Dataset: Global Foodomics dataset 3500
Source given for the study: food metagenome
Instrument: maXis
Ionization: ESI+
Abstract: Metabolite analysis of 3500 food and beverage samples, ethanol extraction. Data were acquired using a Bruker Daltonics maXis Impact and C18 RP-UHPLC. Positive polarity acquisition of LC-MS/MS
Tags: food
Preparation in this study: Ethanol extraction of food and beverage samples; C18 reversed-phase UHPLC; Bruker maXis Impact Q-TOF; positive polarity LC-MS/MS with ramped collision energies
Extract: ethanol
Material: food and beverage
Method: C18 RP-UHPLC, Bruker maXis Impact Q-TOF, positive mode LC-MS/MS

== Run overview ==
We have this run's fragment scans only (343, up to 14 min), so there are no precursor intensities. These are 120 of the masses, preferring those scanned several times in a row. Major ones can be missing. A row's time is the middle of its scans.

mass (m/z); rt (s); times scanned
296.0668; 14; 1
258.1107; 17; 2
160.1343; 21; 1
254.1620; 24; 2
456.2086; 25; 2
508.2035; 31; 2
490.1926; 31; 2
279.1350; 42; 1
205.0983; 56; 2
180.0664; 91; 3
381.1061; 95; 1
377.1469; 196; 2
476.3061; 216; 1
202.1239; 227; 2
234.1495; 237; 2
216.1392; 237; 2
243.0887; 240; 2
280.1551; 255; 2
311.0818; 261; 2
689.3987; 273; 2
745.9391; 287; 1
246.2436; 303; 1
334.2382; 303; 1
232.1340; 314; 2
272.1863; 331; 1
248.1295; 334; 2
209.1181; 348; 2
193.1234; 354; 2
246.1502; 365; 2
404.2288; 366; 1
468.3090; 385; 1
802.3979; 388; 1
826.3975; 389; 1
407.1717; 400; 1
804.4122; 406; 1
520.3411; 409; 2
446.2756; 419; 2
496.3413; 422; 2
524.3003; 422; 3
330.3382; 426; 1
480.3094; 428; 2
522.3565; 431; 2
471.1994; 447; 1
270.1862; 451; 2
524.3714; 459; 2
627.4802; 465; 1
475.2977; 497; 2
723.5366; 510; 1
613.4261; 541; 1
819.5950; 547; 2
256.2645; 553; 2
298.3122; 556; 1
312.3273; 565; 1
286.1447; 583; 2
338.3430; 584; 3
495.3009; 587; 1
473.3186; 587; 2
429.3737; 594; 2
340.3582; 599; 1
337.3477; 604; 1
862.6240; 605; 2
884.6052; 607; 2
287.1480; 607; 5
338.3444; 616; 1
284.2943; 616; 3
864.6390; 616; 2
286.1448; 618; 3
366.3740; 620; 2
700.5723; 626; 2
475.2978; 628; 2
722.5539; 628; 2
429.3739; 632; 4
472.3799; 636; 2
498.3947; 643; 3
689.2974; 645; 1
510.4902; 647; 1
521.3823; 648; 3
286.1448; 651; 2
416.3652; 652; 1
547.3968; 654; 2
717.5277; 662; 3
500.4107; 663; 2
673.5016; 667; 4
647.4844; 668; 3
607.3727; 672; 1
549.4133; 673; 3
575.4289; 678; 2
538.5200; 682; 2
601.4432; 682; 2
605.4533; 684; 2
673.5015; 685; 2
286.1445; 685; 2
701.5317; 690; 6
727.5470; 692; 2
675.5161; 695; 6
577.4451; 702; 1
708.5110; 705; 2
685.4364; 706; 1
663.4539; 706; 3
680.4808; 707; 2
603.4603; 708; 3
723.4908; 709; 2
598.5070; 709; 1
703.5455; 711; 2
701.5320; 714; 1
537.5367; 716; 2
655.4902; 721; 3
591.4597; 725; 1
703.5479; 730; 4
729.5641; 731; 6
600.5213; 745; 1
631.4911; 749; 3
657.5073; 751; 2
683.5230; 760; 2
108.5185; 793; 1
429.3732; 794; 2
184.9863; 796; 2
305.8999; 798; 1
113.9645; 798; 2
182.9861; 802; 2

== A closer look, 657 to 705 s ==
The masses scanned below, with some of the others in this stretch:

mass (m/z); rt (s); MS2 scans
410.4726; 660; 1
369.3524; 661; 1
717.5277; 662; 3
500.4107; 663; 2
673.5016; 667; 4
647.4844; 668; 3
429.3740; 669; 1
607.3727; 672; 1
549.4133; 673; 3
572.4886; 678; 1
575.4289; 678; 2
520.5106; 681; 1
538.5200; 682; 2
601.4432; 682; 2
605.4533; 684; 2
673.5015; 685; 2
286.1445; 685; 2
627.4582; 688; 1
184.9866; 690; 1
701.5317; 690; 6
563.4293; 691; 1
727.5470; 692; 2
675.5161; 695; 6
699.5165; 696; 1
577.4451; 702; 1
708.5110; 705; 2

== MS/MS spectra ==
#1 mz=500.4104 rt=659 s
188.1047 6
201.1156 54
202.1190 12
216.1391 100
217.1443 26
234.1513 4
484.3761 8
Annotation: Best ion formula, uncertain: C32H54NO3+. A better scan would help confirm this. Estimated probability 0.69.

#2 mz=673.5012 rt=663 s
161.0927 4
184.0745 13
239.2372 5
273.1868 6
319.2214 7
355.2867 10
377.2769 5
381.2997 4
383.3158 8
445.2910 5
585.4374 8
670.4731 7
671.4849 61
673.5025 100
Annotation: Best ion formula, uncertain: C39H70NaO7+. A better scan would help confirm this.

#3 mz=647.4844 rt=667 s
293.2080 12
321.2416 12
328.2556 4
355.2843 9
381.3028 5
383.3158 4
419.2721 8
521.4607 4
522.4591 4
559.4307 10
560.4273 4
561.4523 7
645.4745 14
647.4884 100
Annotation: Peaks explained: 521.4607 C33H61O4+, 381.3028 C23H41O4+, 355.2843 C19H40NaO4+, 321.2416 C18H34NaO3+. Best ion formula, uncertain: C37H68NaO7+.

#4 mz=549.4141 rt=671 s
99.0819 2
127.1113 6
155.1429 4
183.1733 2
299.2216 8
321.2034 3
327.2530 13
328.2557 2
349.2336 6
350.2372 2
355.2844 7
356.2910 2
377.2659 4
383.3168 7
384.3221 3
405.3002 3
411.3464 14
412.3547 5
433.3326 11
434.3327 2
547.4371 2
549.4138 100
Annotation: C31H58NaO6+; most likely C31H58O6 as [M+Na]+. No structure assigned. Estimated probability 0.93. Likely class: Glycerolipids. A better scan would help confirm this.

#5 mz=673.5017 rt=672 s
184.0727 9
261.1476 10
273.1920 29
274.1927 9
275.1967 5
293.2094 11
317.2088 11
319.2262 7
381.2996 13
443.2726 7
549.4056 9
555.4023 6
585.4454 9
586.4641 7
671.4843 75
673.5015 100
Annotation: Best ion formula, uncertain: C39H70NaO7+. A better scan would help confirm this.

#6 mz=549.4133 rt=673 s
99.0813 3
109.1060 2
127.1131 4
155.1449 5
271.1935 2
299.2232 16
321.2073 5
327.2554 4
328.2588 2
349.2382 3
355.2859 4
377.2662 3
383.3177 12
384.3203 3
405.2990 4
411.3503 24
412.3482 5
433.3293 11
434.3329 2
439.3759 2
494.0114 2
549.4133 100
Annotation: Fragment formulas: 411.3503 C25H47O4+, 299.2232 C17H31O4+. Best ion formula, uncertain: C31H58NaO6+.

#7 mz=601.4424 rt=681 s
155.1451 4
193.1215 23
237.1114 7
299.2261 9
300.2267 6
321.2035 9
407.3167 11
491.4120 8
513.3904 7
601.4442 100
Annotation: C35H62NaO6+; most likely C35H62O6 as [M+Na]+. No structure assigned. A better scan would help confirm this. Estimated probability 0.78.

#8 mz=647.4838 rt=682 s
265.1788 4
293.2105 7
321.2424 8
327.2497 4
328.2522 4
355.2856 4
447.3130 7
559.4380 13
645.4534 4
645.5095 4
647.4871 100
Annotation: Best ion formula, uncertain: C37H68NaO7+.

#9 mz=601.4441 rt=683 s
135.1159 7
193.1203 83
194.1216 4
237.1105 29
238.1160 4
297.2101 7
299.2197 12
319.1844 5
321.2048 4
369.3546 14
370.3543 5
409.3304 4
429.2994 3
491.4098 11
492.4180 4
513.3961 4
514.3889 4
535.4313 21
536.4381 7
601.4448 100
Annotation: Best ion formula, uncertain: C35H62NaO6+.

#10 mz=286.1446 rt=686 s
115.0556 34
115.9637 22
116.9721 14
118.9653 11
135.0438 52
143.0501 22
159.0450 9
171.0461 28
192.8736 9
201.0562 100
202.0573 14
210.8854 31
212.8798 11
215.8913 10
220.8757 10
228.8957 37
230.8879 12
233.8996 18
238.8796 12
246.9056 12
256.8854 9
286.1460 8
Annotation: Ion formula C17H20NO3+; adduct and structure open. A better scan would help confirm this. Much of the strong signal is not assigned to this ion.

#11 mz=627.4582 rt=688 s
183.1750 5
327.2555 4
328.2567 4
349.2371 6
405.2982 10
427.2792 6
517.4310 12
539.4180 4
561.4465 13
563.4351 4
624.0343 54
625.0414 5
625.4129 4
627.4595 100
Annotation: Ion formula C37H64NaO6+; adduct and structure open. A better scan would help confirm this.

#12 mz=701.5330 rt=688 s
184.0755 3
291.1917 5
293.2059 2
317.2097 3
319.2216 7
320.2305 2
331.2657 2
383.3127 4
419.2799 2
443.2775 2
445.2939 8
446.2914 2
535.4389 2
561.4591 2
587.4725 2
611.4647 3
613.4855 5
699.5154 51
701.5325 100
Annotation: Best ion formula, uncertain: C41H74NaO7+. A better scan would help confirm this.

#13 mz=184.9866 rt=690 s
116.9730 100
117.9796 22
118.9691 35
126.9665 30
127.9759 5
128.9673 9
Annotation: Likely inorganic or metal-containing ion. Estimated probability 0.80.

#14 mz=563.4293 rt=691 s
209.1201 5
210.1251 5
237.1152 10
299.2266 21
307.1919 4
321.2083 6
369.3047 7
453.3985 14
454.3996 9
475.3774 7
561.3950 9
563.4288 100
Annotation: Best ion formula, uncertain: C32H60NaO6+. A better scan would help confirm this.

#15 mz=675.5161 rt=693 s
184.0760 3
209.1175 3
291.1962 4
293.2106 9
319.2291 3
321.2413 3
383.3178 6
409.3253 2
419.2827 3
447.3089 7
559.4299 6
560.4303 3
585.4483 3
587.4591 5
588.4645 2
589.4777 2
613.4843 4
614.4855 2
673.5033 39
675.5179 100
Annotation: Best ion formula, uncertain: C39H72NaO7+. A better scan would help confirm this.

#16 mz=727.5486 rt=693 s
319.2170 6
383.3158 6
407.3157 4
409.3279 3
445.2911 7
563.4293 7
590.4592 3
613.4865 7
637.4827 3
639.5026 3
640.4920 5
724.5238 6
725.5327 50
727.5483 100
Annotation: Candidate ion formulas, none certain: C40H75N2O9+, score 0.29.

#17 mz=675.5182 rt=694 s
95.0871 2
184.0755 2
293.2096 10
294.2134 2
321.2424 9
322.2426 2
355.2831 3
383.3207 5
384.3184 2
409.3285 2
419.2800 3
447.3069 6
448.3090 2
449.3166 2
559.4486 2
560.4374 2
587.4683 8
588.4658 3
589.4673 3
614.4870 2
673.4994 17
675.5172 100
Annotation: Best ion formula, uncertain: C39H72NaO7+. A better scan would help confirm this.

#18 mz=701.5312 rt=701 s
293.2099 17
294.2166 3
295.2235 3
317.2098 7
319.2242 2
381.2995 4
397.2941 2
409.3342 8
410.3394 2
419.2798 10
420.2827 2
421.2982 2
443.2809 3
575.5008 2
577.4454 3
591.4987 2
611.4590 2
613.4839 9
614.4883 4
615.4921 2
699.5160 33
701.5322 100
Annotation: Best ion formula, uncertain: C41H74NaO7+. A better scan would help confirm this. Estimated probability 0.86.

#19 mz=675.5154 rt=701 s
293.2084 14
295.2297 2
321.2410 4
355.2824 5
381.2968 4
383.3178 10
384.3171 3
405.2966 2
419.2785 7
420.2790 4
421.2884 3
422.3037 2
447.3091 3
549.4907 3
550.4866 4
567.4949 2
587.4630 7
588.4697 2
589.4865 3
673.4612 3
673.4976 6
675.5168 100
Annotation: Best ion formula, uncertain: C39H72NaO7+. A better scan would help confirm this.

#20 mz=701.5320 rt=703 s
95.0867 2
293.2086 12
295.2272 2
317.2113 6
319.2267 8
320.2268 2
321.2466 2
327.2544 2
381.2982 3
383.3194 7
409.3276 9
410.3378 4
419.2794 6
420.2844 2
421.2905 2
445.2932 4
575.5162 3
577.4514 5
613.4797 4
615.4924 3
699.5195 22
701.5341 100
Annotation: Peaks explained: 577.4514 C35H61O6+, 445.2932 C25H42NaO5+, 383.3194 C23H43O4+, 381.2982 C21H42NaO4+, 319.2267 C18H32NaO3+, 95.0867 C7H11+. Best ion formula, uncertain: C41H74NaO7+.

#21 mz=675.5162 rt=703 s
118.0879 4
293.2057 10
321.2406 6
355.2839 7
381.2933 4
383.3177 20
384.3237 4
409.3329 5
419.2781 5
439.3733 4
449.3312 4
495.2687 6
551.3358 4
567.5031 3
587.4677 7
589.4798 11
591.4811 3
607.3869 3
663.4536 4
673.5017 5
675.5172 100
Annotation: Best ion formula, uncertain: C39H72NaO7+. A better scan would help confirm this.

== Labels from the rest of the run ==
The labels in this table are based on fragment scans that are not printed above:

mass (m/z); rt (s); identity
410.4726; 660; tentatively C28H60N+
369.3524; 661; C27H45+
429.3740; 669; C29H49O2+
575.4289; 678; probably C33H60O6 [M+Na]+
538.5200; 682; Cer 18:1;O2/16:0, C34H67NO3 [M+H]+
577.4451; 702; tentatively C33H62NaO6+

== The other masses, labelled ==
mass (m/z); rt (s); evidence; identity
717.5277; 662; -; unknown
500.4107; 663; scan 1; tentatively C32H54NO3+
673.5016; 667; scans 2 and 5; tentatively C39H70NaO7+
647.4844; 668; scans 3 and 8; tentatively C37H68NaO7+
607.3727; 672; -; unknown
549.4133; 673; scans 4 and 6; probably C31H58O6 [M+Na]+
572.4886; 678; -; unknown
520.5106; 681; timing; probably [M+H-H2O]+ of the molecule that gives 538.5200 (Cer 18:1;O2/16:0)
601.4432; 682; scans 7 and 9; probably C35H62O6 [M+Na]+
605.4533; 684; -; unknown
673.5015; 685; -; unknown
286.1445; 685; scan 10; probably C17H20NO3+ (the spectrum may be mixed)
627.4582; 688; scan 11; probably C37H64NaO6+
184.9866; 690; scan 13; probably an inorganic or metal-containing ion
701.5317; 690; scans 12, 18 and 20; tentatively C41H74NaO7+
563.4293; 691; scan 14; tentatively C32H60NaO6+
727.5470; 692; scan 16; unknown
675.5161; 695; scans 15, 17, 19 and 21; tentatively C39H72NaO7+
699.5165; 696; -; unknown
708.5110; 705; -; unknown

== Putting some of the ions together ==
- At 682 s, 2 masses probably come from one molecule, Cer 18:1;O2/16:0 (C34H67NO3): 538.5200 [M+H]+ and 520.5106 [M+H-H2O]+.